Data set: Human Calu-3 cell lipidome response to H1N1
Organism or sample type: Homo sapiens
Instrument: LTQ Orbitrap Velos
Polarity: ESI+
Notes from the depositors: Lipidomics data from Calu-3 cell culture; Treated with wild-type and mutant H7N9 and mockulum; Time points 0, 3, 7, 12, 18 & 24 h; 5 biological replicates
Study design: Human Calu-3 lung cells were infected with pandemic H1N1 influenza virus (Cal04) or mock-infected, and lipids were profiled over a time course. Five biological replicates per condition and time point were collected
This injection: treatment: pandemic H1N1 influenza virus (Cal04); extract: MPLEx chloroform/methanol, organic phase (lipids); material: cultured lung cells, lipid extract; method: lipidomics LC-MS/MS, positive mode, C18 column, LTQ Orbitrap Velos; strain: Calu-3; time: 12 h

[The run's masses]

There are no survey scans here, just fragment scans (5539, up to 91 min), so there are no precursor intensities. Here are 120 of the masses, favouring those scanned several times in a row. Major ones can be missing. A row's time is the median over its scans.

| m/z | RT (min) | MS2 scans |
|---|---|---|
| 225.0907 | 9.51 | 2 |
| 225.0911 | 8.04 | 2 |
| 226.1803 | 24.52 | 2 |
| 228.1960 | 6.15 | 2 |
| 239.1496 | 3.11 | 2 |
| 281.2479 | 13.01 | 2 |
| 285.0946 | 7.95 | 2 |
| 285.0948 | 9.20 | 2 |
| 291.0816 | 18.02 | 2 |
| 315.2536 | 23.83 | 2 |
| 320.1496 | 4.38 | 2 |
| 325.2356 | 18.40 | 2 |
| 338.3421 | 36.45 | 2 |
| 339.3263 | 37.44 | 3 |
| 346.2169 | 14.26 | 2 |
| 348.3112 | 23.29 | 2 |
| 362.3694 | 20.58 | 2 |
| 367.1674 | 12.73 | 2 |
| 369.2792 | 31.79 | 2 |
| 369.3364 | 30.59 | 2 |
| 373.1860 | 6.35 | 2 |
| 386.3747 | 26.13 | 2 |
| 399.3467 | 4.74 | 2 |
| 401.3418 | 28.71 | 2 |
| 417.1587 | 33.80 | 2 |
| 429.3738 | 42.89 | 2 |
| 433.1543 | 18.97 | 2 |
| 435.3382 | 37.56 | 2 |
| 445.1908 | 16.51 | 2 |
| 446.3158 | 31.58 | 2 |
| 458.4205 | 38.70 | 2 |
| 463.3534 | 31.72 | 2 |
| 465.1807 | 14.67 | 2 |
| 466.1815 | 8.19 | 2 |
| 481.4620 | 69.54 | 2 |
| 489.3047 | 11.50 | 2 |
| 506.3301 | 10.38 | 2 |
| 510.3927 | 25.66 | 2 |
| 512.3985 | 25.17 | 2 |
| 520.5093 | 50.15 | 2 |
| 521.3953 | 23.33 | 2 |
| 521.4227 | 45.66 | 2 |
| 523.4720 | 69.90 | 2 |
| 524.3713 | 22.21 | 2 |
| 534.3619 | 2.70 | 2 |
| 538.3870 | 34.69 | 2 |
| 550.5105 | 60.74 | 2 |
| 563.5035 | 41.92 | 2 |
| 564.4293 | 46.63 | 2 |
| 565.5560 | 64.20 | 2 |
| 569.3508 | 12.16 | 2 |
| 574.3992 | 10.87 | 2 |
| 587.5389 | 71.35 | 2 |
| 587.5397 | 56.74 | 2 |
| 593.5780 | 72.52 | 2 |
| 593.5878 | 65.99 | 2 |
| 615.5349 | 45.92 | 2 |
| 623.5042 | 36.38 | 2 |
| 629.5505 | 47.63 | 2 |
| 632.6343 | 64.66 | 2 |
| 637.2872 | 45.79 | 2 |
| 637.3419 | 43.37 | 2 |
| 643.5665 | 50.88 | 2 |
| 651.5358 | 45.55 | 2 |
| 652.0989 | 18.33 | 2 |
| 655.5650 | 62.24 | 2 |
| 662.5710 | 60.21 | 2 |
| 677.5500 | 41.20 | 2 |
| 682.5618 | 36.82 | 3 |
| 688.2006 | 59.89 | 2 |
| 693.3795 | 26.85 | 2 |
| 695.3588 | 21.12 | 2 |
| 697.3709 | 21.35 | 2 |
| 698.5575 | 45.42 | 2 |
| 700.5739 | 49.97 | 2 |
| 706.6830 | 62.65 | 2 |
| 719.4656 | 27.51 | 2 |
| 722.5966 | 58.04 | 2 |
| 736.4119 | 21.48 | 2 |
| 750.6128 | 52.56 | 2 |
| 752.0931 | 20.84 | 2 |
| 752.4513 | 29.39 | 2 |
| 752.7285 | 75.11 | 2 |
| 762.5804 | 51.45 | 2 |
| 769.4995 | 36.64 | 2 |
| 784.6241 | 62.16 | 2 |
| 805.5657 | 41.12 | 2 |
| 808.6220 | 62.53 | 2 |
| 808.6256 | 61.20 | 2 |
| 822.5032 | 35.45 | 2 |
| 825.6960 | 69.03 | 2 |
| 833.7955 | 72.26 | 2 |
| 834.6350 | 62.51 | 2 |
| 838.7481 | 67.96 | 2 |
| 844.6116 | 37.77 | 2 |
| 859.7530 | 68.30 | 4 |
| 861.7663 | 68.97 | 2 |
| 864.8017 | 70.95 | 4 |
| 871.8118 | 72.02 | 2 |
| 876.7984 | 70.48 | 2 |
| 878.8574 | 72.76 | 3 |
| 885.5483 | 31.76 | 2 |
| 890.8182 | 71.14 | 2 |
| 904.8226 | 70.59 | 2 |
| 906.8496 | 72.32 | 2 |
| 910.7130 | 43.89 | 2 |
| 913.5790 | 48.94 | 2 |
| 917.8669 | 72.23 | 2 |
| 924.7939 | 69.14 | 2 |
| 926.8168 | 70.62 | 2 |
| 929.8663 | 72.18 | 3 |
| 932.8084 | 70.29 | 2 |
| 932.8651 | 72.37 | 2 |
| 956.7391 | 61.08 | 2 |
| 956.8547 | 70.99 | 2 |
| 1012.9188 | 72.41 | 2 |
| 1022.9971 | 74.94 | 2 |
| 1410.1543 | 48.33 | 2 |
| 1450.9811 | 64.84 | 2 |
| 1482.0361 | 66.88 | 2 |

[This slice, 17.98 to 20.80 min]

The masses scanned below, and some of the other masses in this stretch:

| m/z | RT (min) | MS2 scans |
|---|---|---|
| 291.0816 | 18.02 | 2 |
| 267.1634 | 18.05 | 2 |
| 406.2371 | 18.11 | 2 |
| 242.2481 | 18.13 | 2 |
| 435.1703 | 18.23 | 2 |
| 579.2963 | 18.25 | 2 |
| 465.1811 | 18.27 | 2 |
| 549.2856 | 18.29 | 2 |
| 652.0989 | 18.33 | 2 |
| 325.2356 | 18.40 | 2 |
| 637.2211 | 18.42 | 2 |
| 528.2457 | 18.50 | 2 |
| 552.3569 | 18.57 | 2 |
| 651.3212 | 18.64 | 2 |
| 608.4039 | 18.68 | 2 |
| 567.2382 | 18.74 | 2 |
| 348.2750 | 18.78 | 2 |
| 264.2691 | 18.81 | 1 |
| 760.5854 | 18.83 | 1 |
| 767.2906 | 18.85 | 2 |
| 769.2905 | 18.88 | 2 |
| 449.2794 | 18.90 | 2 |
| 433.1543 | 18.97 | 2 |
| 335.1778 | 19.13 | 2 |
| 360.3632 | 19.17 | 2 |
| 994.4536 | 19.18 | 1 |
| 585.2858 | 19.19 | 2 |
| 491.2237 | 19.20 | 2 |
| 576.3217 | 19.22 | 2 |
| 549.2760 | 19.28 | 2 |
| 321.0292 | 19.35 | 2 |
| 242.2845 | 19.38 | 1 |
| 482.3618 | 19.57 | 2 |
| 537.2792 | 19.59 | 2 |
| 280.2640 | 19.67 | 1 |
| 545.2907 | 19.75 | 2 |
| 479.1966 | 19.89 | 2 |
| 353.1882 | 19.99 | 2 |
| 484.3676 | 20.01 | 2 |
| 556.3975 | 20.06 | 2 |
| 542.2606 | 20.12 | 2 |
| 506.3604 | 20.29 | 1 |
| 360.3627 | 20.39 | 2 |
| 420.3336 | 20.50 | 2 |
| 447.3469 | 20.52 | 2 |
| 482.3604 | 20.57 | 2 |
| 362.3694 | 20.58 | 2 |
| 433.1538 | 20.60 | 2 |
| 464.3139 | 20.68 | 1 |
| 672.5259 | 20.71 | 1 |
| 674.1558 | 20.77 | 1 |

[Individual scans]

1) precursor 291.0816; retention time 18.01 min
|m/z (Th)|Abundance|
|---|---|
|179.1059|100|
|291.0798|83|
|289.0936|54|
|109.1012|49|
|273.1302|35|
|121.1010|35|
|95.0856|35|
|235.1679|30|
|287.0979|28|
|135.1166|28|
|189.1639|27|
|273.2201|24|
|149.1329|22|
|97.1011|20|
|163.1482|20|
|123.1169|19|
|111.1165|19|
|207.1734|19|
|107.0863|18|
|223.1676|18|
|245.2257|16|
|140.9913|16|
Small ions: 121.1010 C9H13+, 109.1012 C8H13+, 107.0863 C8H11+, 95.0856 C7H11+.

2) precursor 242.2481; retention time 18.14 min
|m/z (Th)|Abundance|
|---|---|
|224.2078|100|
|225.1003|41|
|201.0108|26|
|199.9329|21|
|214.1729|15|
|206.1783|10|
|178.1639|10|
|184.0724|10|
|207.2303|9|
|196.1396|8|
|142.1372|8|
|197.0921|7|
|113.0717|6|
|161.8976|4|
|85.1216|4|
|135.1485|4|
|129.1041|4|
Tentative composition C15H32NO+. A better scan would help confirm this. Some main peaks are unassigned, so the spectrum may be mixed.

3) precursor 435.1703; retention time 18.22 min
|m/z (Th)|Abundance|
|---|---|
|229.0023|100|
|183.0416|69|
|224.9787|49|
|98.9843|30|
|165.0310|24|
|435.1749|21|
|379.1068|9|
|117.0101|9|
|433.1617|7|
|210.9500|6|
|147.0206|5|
Likely formula C19H32O7P2 ([M+H]+, ion C19H33O7P2+).
Peak assignments:
- 435.1749 C19H33O7P2+ (precursor)
- 379.1068 C15H25O7P2+ loss of C4H8
- 229.0023 C5H11O6P2+
- 165.0310 C5H10O4P+
- 147.0206 C5H8O3P+
- 98.9843 H4O4P+
Possible structures for C19H32O7P2 [M+H]+ (probability):
- 0.18 CC(C)(C)c1ccc(OP2OCC(CO)(COP(O)O)CO2)c(C(C)(C)C)c1 (in silico)
- 0.82 not listed

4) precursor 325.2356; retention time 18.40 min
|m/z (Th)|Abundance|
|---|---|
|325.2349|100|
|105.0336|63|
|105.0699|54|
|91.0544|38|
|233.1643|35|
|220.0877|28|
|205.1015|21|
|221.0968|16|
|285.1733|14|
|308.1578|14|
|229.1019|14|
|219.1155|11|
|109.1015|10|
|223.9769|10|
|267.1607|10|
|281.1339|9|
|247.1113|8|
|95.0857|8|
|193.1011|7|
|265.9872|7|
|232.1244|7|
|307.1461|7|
Small ions: 109.1015 C8H13+, 105.0699 C8H9+, 95.0857 C7H11+, 91.0544 C7H7+. Possible markers: 91.0544 (benzyl or tropylium).

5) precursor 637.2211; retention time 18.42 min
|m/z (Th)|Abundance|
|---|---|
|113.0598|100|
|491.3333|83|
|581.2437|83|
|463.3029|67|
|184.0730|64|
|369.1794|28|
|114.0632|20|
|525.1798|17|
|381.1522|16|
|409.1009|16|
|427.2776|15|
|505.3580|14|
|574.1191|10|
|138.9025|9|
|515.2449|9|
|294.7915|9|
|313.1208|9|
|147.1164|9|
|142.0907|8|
Small ions: 147.1164 C11H15+, 113.0598 C6H9O2+.

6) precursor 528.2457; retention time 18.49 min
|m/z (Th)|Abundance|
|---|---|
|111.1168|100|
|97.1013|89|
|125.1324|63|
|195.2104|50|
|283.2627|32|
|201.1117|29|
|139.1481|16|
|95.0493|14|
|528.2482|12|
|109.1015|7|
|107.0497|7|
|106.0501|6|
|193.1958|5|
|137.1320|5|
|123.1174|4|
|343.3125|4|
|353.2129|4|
Ranked ion formulas (unconfirmed): C25H38NO11+, score 0.90. Under C25H38NO11+: assigned product ions: 353.2129 C23H29O3+, 201.1117 C10H17O4+, 195.2104 C14H27+, 193.1958 C14H25+, 139.1481 C10H19+, 137.1320 C10H17+, 125.1324 C9H17+, 123.1174 C9H15+, 111.1168 C8H15+, 109.1015 C8H13+, 107.0497 C7H7O+, 106.0501 C3H8NO3+, 97.1013 C7H13+, 95.0493 C6H7O+.

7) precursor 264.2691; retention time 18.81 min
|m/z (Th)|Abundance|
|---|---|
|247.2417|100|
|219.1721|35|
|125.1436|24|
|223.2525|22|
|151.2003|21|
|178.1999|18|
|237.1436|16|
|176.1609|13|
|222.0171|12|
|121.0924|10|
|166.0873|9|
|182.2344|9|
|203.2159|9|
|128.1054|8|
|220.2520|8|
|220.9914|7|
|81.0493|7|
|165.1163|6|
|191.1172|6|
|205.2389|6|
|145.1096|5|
Tentative composition C18H34N+.

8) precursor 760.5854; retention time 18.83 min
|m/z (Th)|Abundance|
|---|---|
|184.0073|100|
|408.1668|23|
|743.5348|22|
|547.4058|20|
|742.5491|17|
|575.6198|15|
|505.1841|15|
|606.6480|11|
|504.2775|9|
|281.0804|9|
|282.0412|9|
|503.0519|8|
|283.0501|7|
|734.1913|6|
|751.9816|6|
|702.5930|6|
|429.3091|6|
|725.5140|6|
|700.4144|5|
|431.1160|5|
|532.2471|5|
Ion formula C42H83NO8P+; adduct and structure open. Likely class: Glycerophospholipids.
Peak assignments:
- 742.5491 C42H79O8P+•

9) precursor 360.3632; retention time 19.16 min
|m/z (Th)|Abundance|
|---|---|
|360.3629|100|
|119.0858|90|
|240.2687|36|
Ion formula C25H46N+; adduct and structure open.
Peak assignments:
- 360.3629 C25H46N+ (precursor)
- 240.2687 C16H34N+ loss of C9H12
- 119.0858 C9H11+

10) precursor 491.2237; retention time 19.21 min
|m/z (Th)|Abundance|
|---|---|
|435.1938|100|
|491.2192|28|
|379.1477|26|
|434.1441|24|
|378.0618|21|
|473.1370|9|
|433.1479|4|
Ranked ion formulas (unconfirmed): C33H31O4+, score 0.10.

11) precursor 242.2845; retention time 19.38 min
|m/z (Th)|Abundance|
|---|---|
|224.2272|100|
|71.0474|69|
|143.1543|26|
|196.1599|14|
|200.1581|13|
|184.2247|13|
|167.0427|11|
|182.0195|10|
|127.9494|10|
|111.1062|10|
Ion formula C16H36N+; adduct and structure open.

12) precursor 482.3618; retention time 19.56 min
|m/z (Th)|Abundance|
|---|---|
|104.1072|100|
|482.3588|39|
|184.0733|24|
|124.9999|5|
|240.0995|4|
LPC O-16:0, C24H52NO6P, [M+H]+ (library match).
Peak assignments:
- 482.3588 C24H53NO6P+ (precursor)
- 240.0995 C8H19NO5P+
- 184.0733 C5H15NO4P+
- 124.9999 C2H6O4P+
- 104.1072 C5H14NO+

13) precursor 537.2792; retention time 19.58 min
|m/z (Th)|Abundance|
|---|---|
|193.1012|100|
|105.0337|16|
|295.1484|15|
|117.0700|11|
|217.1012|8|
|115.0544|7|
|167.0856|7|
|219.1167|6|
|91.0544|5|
Small ions: 117.0700 C9H9+, 115.0544 C9H7+.

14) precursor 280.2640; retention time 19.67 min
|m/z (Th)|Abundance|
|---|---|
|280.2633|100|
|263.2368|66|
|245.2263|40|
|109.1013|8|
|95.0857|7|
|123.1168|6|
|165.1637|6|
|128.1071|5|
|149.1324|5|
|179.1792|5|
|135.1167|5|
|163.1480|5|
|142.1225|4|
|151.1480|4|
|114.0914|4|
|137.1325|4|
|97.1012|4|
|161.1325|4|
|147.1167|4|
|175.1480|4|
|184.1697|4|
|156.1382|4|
Ion formula C18H34NO+; adduct and structure open.
Peak assignments:
- 280.2633 C18H34NO+ (precursor)
- 263.2368 C18H31O+ loss of NH3
- 245.2263 C18H29+ loss of H2O + NH3
- 184.1697 C11H22NO+ loss of C7H12
- 179.1792 C13H23+ loss of C5H11NO
- 165.1637 C12H21+ loss of C6H13NO
- 163.1480 C12H19+ loss of C6H15NO
- 156.1382 C9H18NO+ loss of C9H16
- 151.1480 C11H19+ loss of C7H15NO
- 149.1324 C11H17+ loss of C7H17NO
- 147.1167 C11H15+
- 142.1225 C8H16NO+ loss of C10H18
- 137.1325 C10H17+ loss of C8H17NO
- 135.1167 C10H15+ loss of C8H19NO
- 128.1071 C7H14NO+ loss of C11H20
- 123.1168 C9H15+ loss of C9H19NO
- 114.0914 C6H12NO+ loss of C12H22
- 109.1013 C8H13+ loss of C10H21NO
- 97.1012 C7H13+ loss of C11H21NO
- 95.0857 C7H11+ loss of C11H23NO

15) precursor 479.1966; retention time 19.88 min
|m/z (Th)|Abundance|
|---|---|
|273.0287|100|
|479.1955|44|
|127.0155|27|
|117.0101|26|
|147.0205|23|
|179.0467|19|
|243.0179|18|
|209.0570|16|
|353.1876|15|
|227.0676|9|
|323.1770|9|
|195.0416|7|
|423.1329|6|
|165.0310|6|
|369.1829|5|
Likely formula C21H36O8P2 ([M+H]+, ion C21H37O8P2+).
Peak assignments:
- 479.1955 C21H37O8P2+ (precursor)
- 423.1329 C17H29O8P2+ loss of C4H8
- 369.1829 C19H30O5P+ loss of C2H7O3P
- 353.1876 C19H30O4P+ loss of C2H7O4P
- 323.1770 C18H28O3P+ loss of C3H9O5P
- 273.0287 C7H15O7P2+
- 243.0179 C6H13O6P2+
- 209.0570 C7H14O5P+
- 195.0416 C6H12O5P+
- 179.0467 C6H12O4P+
- 165.0310 C5H10O4P+
- 147.0205 C5H8O3P+
- 127.0155 C2H8O4P+
Possible structures for C21H36O8P2 [M+H]+ (probability):
- 0.13 COP(=O)(OC)OCC1(CO)COP(Oc2ccc(C(C)(C)C)cc2C(C)(C)C)OC1 (in silico)
- 0.87 not listed

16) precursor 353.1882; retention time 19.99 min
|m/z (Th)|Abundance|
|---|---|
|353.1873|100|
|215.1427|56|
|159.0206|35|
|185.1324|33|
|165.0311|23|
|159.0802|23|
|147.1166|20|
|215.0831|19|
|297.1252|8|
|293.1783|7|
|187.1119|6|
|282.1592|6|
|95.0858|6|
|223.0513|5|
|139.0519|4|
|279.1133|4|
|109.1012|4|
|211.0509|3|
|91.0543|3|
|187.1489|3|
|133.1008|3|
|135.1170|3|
Ranked ion formulas (unconfirmed): C19H30O4P+, score 0.21. Mass differences fit C4H8 to 297.1252. Small ions: 147.1166 C11H15+, 109.1012 C8H13+, 95.0858 C7H11+.

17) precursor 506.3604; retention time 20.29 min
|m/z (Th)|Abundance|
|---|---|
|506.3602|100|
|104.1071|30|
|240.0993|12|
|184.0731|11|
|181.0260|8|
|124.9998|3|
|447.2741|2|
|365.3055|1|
[M+H]+ of LPC O-18:2, C26H52NO6P.
Peak assignments:
- 506.3602 C26H53NO6P+ (precursor)
- 365.3055 C23H41O3+
- 240.0993 C8H19NO5P+
- 184.0731 C5H15NO4P+
- 181.0260 C5H10O5P+
- 124.9998 C2H6O4P+
- 104.1071 C5H14NO+

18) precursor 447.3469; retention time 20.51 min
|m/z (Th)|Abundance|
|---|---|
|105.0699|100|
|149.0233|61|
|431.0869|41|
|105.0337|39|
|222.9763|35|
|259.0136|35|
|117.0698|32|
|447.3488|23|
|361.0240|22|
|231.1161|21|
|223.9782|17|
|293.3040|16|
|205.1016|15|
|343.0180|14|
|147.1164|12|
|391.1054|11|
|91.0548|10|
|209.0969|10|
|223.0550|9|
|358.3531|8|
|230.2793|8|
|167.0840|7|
Likely formula C28H46O4 ([M+H]+, ion C28H47O4+).
Peak assignments:
- 447.3488 C28H47O4+ (precursor)
- 209.0969 C15H13O+
- 205.1016 C16H13+
- 149.0233 C8H5O3+
- 147.1164 C11H15+
- 117.0698 C9H9+
- 105.0699 C8H9+
- 105.0337 C7H5O+
- 91.0548 C7H7+

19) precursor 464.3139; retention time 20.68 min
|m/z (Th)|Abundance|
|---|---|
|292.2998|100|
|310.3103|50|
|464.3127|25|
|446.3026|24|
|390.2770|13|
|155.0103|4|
[M+H]+ of LPE O-18:2, C23H46NO6P.
Peak assignments:
- 464.3127 C23H47NO6P+ (precursor)
- 446.3026 C23H45NO5P+ loss of H2O
- 390.2770 C20H41NO4P+ loss of C3H6O2
- 310.3103 C20H40NO+ loss of C3H7O5P
- 292.2998 C20H38N+ loss of C3H9O6P
- 155.0103 C3H8O5P+

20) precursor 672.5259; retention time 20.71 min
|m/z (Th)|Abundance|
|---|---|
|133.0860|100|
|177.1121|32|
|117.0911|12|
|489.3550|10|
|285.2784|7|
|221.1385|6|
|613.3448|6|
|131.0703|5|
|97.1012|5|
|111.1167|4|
Likely formula C34H70O11 ([M+NH4]+, ion C34H74NO11+). Likely class: Organooxygen compounds.
Peak assignments:
- 285.2784 C18H37O2+
- 221.1385 C10H21O5+
- 177.1121 C8H17O4+
- 133.0860 C6H13O3+
- 131.0703 C6H11O3+
- 117.0911 C6H13O2+
- 111.1167 C8H15+
- 97.1012 C7H13+
Possible structures for C34H70O11 [M+NH4]+ (probability):
- 0.49 CCCCCCCCCCCCCCOCCOCCOCCOCCOCCOCCOCCOCCOCCOCCO
- 0.51 not listed

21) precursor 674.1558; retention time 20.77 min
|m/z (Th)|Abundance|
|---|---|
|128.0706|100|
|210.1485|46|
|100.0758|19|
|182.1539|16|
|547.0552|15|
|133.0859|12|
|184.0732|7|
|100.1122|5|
Ranked ion formulas (unconfirmed): C27H32NO19+, score 0.84. Under C27H32NO19+: fragments: 547.0552 C20H19O18+, 210.1485 C12H20NO2+, 182.1539 C11H20NO+, 133.0859 C6H13O3+.

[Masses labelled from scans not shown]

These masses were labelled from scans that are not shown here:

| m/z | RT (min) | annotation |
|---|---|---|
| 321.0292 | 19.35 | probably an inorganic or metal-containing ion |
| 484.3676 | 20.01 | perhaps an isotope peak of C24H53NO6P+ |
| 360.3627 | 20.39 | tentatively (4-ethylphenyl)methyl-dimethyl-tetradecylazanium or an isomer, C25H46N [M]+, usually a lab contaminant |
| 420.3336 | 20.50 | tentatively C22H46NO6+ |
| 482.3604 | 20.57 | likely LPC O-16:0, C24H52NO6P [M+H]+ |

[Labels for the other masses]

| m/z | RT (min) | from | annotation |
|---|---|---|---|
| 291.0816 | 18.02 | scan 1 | not assigned |
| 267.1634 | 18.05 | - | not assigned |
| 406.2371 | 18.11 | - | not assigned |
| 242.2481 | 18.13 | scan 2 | tentatively C15H32NO+ (the spectrum may be mixed) |
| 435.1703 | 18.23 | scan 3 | probably C19H32O7P2 [M+H]+ |
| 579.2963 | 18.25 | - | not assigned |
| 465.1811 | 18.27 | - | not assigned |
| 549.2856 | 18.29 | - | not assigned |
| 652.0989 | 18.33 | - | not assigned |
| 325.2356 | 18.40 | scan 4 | not assigned |
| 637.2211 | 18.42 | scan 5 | not assigned |
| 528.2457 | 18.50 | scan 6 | not assigned |
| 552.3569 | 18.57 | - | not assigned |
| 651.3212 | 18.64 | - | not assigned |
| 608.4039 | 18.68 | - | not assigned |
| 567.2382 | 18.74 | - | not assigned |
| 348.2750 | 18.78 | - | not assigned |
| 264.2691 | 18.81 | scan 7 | tentatively C18H34N+ |
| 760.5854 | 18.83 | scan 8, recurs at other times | C42H83NO8P+ (perhaps background, or a peak's tail) |
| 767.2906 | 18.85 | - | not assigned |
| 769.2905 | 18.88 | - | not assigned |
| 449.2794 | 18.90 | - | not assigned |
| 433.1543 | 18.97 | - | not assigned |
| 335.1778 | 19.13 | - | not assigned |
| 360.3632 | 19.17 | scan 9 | C25H46N+ |
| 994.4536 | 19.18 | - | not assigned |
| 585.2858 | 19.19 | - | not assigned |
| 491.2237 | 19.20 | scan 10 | not assigned |
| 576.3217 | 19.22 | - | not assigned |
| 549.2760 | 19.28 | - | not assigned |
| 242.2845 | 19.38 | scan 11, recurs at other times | probably C16H36N+ (perhaps background, or a peak's tail) |
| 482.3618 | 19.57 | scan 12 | putatively LPC O-16:0, C24H52NO6P [M+H]+ |
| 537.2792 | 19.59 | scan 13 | not assigned |
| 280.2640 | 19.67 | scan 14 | C18H34NO+ |
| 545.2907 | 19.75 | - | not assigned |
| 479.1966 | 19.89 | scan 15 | probably C21H36O8P2 [M+H]+ |
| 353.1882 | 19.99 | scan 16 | not assigned |
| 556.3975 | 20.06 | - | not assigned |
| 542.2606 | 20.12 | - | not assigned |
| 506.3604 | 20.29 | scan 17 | LPC O-18:2, C26H52NO6P [M+H]+ |
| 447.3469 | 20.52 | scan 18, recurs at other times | probably C28H46O4 [M+H]+ (perhaps background, or a peak's tail) |
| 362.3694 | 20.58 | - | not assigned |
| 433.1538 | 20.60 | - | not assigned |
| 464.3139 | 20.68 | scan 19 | LPE O-18:2, C23H46NO6P [M+H]+ |
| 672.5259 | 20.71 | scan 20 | probably C34H70O11 [M+NH4]+ |
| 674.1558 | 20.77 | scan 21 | not assigned |